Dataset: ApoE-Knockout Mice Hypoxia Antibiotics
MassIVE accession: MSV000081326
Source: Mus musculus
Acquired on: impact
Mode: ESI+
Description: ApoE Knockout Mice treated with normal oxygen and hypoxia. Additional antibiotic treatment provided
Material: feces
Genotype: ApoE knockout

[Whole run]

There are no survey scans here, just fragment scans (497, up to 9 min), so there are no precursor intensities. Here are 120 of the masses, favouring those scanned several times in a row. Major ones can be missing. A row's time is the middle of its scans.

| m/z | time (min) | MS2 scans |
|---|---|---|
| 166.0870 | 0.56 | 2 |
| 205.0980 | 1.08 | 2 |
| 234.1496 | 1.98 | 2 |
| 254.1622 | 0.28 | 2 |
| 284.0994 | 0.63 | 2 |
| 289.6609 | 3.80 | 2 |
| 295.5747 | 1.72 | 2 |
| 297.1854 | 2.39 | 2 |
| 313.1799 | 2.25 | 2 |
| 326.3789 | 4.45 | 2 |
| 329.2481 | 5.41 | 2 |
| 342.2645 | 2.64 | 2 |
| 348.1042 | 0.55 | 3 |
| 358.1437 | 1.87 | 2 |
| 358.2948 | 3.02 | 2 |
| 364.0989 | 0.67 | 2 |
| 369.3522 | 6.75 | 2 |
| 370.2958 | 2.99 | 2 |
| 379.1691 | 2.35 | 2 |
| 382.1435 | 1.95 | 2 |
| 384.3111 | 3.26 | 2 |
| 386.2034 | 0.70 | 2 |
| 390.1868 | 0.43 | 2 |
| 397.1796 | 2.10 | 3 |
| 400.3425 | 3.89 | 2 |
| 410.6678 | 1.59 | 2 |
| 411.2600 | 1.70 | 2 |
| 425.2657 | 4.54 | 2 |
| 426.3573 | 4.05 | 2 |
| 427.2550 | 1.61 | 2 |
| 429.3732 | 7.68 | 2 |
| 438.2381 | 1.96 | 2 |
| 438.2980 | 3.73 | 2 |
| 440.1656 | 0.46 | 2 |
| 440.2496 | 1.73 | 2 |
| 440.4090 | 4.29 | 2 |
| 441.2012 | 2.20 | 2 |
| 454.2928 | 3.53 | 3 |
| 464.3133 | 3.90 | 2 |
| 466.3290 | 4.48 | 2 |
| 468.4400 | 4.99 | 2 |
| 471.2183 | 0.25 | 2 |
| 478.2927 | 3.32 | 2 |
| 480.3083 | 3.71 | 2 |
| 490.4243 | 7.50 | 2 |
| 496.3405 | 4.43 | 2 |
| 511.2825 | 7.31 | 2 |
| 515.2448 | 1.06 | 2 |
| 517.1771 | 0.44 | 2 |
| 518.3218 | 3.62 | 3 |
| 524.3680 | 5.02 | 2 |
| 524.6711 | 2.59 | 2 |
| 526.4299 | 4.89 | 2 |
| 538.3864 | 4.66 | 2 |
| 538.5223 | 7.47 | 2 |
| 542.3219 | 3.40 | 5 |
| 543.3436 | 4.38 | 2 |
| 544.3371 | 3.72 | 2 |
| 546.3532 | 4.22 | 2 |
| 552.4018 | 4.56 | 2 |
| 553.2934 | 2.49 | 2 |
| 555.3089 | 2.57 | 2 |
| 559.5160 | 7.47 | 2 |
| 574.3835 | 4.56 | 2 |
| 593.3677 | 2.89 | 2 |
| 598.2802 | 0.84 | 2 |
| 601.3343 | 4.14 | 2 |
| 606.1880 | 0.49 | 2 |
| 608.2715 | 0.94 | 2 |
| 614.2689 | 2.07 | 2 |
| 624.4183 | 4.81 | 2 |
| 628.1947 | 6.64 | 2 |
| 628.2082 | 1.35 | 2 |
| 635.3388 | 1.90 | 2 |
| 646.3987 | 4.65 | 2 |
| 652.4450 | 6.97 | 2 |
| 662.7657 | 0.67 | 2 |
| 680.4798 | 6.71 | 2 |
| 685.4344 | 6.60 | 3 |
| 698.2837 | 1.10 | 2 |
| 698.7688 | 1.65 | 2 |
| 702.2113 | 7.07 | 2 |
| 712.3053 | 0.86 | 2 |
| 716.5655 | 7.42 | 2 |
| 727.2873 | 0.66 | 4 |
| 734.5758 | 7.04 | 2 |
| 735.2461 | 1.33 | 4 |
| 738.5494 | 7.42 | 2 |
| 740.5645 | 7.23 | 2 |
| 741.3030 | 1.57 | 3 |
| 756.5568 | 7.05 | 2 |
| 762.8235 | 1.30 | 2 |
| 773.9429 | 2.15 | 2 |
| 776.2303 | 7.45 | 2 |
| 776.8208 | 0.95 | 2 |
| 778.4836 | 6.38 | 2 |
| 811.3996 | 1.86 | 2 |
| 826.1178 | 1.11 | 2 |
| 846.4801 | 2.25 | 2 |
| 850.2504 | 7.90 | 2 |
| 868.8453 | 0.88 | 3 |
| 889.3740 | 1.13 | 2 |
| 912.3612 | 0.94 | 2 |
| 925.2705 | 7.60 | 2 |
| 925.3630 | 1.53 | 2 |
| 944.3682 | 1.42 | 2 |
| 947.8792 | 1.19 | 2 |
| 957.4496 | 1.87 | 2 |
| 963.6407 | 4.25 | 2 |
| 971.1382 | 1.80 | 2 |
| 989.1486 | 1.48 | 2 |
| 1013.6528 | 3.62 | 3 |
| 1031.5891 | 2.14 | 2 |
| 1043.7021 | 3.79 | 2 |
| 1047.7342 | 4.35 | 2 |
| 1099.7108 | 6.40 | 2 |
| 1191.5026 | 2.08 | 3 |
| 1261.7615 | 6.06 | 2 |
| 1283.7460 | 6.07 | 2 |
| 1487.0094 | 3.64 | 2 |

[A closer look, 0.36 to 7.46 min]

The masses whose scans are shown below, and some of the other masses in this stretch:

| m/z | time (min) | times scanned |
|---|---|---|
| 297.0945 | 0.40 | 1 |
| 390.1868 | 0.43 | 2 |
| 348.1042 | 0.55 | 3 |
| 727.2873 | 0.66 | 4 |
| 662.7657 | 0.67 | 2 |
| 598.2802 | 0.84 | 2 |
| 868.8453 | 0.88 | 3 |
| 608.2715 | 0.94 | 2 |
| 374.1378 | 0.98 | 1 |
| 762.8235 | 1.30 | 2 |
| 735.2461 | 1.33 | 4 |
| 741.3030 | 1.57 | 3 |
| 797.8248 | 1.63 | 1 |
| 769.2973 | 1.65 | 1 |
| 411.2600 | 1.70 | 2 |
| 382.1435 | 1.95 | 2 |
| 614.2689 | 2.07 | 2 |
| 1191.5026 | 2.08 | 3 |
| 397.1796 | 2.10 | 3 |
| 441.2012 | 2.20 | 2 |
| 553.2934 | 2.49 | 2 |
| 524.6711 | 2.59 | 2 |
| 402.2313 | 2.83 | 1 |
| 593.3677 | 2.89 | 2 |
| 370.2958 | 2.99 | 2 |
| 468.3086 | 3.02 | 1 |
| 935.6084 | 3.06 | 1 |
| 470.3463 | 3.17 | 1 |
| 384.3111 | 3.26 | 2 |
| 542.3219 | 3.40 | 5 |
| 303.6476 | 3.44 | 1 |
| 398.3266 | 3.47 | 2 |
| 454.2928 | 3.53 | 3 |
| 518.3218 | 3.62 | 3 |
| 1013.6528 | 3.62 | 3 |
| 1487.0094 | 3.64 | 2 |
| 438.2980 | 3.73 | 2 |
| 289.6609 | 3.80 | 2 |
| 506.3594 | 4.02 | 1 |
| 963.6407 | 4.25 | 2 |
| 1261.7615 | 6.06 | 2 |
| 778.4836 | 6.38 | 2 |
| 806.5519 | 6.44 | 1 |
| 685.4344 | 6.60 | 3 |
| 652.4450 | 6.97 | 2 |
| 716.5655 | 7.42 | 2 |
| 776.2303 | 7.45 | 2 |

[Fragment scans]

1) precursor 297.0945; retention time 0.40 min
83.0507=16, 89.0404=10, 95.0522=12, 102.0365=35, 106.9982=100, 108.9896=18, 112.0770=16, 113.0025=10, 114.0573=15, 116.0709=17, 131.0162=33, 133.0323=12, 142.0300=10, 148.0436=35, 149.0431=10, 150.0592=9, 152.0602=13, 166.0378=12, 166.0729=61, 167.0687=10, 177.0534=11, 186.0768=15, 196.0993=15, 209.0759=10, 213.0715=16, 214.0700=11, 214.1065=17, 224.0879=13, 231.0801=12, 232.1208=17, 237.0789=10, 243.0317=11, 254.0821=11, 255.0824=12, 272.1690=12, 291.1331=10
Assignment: [M+H]+ of C10H20N2O4S2; best candidate, uncertain: Penicillamine disulfide, CC(C)(SSC(C)(C)C(N)C(=O)O)C(N)C(=O)O. (p = 0.58).
Fragment ions: 255.0824 C8H19N2O3S2+ (loss of C2H2O); 231.0801 C9H15N2O3S+; 214.1065 C10H16NO4+; 186.0768 C8H12NO4+; 166.0729 C6H16NS2+; 150.0592 C5H12NO2S+; 149.0431 C9H9S+; 148.0436 C5H10NO2S+; 133.0323 C5H9O2S+; 131.0162 C5H7O2S+; 116.0709 C5H10NO2+; 106.9982 C3H7S2+; 102.0365 C4H8NS+
Possible structures for C10H20N2O4S2 [M+H]+ (probability): Penicillamine disulfide, CC(C)(SSC(C)(C)C(N)C(=O)O)C(N)C(=O)O 0.58; something else 0.42

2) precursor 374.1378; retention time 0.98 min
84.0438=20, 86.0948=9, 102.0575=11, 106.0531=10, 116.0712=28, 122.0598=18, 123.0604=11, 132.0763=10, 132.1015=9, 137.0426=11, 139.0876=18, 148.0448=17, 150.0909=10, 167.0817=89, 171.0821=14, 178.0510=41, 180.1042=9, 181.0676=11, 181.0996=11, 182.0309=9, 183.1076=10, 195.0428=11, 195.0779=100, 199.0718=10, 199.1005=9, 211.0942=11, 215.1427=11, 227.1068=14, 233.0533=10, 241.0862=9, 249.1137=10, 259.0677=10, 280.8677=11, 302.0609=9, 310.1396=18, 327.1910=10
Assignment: Low-mass fragments fit 167.0817 C8H11N2O2+, 116.0712 C5H10NO2+, 84.0438 C4H6NO+. Commonly read as 84.0438 (glutamate or glutamine fragment), though other structures fit. Formula: undetermined. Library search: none.

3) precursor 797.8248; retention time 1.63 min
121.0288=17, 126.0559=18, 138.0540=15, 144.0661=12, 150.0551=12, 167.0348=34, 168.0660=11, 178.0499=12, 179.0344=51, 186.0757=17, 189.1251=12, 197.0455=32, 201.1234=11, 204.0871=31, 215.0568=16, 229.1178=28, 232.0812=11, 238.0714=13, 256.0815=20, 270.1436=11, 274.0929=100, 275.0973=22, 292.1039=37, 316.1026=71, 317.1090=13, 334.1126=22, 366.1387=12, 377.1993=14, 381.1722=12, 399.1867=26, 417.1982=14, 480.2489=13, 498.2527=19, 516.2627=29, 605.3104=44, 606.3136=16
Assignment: Low-mass fragments fit 168.0660 C8H10NO3+, 144.0661 C6H10NO3+, 126.0559 C6H8NO2+. Formula: undetermined. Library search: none.

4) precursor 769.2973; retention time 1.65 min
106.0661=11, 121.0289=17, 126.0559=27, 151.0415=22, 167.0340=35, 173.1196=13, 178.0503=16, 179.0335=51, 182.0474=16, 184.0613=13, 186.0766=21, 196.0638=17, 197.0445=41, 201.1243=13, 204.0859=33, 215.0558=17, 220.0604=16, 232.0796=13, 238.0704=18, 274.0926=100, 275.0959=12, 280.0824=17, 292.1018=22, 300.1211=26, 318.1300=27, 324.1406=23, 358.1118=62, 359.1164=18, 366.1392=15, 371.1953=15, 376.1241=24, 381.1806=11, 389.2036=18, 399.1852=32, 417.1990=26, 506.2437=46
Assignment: Low-mass fragments fit 126.0559 C6H8NO2+. Formula: undetermined. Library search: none.

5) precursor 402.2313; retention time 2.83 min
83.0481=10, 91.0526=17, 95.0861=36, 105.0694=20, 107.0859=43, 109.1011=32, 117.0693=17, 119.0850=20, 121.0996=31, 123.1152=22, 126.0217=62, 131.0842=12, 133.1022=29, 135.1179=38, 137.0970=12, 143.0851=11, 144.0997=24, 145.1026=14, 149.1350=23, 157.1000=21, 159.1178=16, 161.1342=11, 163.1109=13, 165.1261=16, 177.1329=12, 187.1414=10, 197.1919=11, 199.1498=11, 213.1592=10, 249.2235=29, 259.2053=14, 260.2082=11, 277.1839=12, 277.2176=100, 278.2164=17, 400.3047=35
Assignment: Composition C20H36NO5S+; not identified further. (p = 0.94).
Fragment ions: 278.2164 C14H32NO2S+; 277.2176 C18H29O2+; 277.1839 C14H29O3S+; 259.2053 C18H27O+; 159.1178 C12H15+; 143.0851 C11H11+; 137.0970 C9H13O+; 135.1179 C10H15+; 133.1022 C10H13+; 126.0217 C2H8NO3S+; 119.0850 C9H11+; 117.0693 C9H9+; 109.1011 C8H13+; 107.0859 C8H11+; 105.0694 C8H9+; 95.0861 C7H11+

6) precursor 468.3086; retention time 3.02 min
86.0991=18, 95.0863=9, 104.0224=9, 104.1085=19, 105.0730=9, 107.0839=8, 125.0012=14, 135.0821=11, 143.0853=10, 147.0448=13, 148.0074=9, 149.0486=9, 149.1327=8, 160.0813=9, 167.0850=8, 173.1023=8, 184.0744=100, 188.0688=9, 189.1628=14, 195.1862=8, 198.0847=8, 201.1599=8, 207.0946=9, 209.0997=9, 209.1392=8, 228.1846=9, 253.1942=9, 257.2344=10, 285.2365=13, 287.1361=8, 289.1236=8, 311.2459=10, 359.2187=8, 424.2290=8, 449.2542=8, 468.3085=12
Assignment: LPC 14:0, C22H46NO7P, [M+H]+; lysophosphatidylcholine by its class-specific fragments. Branching and the place of the chain on the backbone are not determined.
Fragment ions: 468.3085 precursor; 359.2187 C15H36O7P+; 188.0688 C4H15NO5P+; 184.0744 C5H15NO4P+; 167.0850 C13H11+; 149.1327 C11H17+; 147.0448 C9H7O2+; 143.0853 C11H11+; 95.0863 C7H11+

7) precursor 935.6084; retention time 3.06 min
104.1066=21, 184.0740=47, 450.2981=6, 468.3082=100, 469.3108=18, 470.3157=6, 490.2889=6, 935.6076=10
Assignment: Appears at about the same time as scan 6, and together they fit one molecule, C22H46NO7P, as [M+H]+ there and [2M+H]+ here. The ion is then C44H93N2O14P2+.
Fragment ions: 935.6076 precursor; 468.3082 C22H47NO7P+; 450.2981 C22H45NO6P+; 184.0740 C5H15NO4P+; 104.1066 C5H14NO+

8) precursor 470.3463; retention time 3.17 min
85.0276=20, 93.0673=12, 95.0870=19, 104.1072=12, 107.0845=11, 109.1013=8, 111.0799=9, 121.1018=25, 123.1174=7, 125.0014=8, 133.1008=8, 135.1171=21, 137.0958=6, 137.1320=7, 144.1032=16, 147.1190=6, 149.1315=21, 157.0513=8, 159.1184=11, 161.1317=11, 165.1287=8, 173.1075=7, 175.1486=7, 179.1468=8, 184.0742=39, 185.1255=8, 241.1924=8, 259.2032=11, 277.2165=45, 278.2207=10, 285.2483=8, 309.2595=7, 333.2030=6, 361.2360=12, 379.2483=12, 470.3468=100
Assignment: acylcarnitine; CAR 19:2;O2; C26H47NO6; [M+H]+.
Fragment ions: 470.3468 precursor; 309.2595 C23H33+; 277.2165 C18H29O2+; 175.1486 C13H19+; 137.1320 C10H17+; 137.0958 C9H13O+; 135.1171 C10H15+; 133.1008 C10H13+; 123.1174 C9H15+; 121.1018 C9H13+; 111.0799 C7H11O+; 109.1013 C8H13+; 104.1072 C5H14NO+; 85.0276 C4H5O2+

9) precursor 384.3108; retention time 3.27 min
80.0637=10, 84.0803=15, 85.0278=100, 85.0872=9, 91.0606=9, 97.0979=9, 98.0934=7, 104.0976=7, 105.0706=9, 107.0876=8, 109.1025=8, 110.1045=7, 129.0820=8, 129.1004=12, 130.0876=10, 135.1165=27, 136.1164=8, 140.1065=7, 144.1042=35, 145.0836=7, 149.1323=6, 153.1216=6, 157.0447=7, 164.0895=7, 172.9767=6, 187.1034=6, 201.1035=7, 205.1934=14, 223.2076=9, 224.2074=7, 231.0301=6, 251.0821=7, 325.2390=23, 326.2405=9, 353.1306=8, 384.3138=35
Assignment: Composition C22H42NO4+; not identified further. (p = 0.90).
Fragment ions: 384.3138 precursor; 325.2390 C19H33O4+ (loss of C3H9N); 149.1323 C11H17+; 140.1065 C8H14NO+; 135.1165 C10H15+; 105.0706 C8H9+; 85.0278 C4H5O2+; 84.0803 C5H10N+

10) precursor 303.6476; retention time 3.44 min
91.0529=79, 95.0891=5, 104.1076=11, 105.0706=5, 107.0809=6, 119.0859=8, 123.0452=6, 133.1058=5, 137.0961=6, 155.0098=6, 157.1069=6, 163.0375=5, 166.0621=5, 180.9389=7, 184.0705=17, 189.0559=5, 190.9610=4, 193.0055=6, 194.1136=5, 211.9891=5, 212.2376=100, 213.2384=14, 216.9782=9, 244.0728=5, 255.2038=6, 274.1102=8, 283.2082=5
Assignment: Formula: undetermined. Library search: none.

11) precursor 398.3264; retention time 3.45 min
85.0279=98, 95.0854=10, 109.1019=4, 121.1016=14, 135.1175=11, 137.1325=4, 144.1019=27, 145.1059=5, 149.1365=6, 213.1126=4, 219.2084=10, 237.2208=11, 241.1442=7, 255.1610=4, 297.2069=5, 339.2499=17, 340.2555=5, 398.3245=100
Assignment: Composition C23H44NO4+; not identified further. (p = 1.00).
Fragment ions: 398.3245 precursor; 297.2069 C17H29O4+; 241.1442 C13H21O4+; 237.2208 C16H29O+; 213.1126 C11H17O4+; 144.1019 C7H14NO2+; 137.1325 C10H17+; 135.1175 C10H15+; 121.1016 C9H13+; 109.1019 C8H13+; 95.0854 C7H11+; 85.0279 C4H5O2+

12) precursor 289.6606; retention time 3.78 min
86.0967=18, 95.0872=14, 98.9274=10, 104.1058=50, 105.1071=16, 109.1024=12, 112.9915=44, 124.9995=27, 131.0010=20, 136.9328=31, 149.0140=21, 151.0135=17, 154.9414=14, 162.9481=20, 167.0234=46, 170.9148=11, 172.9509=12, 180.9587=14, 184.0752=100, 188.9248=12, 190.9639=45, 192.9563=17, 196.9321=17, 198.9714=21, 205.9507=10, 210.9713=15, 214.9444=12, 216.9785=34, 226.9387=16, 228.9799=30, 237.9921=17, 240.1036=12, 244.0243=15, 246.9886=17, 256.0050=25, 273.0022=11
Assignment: Low-mass fragments fit 86.0967 C5H12N+. Formula: undetermined. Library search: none.

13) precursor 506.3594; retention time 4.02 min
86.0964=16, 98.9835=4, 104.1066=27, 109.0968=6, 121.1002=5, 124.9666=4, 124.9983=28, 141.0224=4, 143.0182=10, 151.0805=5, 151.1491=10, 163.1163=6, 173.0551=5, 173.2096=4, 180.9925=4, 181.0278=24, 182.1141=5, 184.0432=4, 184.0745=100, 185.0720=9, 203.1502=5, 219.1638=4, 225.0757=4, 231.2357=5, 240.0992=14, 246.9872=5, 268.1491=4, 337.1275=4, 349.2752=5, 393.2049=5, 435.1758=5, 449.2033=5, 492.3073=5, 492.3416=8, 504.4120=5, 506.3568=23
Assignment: Ion C26H53NO6P+, likely [M+H]+ of C26H52NO6P; structure open. (p = 0.90).
Fragment ions: 506.3568 precursor; 240.0992 C8H19NO5P+; 184.0745 C5H15NO4P+; 151.1491 C11H19+; 104.1066 C5H14NO+; 98.9835 H4O4P+; 86.0964 C5H12N+

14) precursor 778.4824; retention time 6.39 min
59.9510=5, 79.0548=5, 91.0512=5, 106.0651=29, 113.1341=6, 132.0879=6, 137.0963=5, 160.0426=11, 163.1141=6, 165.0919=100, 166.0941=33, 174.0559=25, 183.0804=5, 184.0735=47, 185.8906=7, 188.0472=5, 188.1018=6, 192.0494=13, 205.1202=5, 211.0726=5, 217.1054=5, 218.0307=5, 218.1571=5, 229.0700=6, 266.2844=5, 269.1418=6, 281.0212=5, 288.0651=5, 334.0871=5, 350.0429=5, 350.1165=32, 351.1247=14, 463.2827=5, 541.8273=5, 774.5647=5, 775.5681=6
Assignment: Low-mass fragments fit 165.0919 C10H13O2+, 106.0651 C7H8N+, 79.0548 C6H7+. Formula: undetermined. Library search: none.

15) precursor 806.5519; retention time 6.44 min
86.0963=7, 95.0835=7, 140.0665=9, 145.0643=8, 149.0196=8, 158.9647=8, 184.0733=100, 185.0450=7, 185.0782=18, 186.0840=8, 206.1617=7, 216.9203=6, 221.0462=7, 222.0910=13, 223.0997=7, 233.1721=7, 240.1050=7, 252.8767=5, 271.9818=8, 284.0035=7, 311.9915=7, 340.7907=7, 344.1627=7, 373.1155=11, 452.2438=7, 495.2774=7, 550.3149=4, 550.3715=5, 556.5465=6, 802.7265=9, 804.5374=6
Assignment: Tentative composition C42H81NO11P+. (p = 0.52).
Fragment ions: 556.5465 C38H70NO+; 550.3149 C26H49NO9P+; 344.1627 C16H27NO5P+; 222.0910 C15H12NO+; 185.0450 C8H9O5+; 184.0733 C5H15NO4P+; 145.0643 C10H9O+; 86.0963 C5H12N+

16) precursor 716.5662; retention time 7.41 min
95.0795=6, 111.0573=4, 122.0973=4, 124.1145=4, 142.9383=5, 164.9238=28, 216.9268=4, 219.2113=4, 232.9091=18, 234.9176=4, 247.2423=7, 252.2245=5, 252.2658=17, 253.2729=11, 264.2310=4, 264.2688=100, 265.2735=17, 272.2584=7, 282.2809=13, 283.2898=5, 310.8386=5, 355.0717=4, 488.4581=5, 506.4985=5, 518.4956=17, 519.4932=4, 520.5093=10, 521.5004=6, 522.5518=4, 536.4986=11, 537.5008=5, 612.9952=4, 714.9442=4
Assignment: Ion C40H78NO9+, likely [M+H]+ of C40H77NO9; structure open. (p = 0.95).
Fragment ions: 536.4986 C38H64O+•; 520.5093 C34H66NO2+; 519.4932 C38H63+; 518.4956 C34H64NO2+; 282.2809 C18H36NO+; 272.2584 C16H34NO2+; 264.2688 C18H34N+; 247.2423 C18H31+; 219.2113 C16H27+; 122.0973 C8H12N+

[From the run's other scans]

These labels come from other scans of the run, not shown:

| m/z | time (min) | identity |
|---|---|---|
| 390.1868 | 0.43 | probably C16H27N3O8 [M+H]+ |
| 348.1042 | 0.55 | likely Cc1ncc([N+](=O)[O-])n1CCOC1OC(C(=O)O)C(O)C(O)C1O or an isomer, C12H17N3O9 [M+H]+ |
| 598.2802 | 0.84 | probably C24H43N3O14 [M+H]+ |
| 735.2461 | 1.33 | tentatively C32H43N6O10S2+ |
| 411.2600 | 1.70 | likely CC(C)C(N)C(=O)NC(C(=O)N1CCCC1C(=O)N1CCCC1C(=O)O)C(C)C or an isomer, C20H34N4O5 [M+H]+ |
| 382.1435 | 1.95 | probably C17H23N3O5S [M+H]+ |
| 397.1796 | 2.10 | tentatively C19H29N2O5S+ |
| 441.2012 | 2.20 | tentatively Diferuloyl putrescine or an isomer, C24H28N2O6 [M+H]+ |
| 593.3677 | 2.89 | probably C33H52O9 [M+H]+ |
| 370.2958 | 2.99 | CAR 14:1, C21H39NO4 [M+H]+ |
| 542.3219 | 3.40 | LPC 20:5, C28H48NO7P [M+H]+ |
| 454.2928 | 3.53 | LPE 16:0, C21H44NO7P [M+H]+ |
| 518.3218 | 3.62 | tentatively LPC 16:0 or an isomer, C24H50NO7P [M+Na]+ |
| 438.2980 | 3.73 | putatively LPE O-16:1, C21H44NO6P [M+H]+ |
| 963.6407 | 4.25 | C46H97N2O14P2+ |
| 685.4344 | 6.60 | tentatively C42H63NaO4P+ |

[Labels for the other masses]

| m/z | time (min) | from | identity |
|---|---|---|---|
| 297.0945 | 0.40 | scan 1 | tentatively Penicillamine disulfide, C10H20N2O4S2 [M+H]+ |
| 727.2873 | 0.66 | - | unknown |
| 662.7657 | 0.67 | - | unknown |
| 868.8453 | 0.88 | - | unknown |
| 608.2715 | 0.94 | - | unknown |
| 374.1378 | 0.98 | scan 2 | unknown |
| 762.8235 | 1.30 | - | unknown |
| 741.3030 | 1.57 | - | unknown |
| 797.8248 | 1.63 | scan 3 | unknown |
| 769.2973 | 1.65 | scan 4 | unknown |
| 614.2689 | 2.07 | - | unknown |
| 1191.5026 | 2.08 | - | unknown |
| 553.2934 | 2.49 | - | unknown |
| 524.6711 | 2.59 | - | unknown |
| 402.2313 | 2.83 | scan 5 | C20H36NO5S+ |
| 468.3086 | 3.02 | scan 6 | LPC 14:0, C22H46NO7P [M+H]+ |
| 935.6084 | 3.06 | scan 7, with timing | probably [2M+H]+ of the molecule that gives 468.3086 (LPC 14:0) |
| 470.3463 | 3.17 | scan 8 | CAR 19:2;O2, C26H47NO6 [M+H]+ |
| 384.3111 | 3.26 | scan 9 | C22H42NO4+ |
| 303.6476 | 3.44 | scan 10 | unknown |
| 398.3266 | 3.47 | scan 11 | C23H44NO4+ |
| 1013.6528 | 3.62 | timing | probably [2M+Na]+ of the molecule that gives 518.3218 (tentatively LPC 16:0 or an isomer) |
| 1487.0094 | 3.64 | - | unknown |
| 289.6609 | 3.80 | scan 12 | unknown |
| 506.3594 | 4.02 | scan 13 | probably C26H52NO6P [M+H]+ |
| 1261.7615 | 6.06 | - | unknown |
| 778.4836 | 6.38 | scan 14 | unknown |
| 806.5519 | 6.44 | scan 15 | tentatively C42H81NO11P+ |
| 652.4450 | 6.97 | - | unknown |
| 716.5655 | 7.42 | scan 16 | probably C40H77NO9 [M+H]+ |
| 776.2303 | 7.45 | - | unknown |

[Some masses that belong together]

- At 3.02 min, 2 masses probably come from one molecule, LPC 14:0 (C22H46NO7P): 468.3086 [M+H]+ and 935.6084 [2M+H]+.
- At 3.62 min, 2 masses probably come from one molecule, tentatively LPC 16:0 or an isomer (C24H50NO7P): 518.3218 [M+Na]+ and 1013.6528 [2M+Na]+.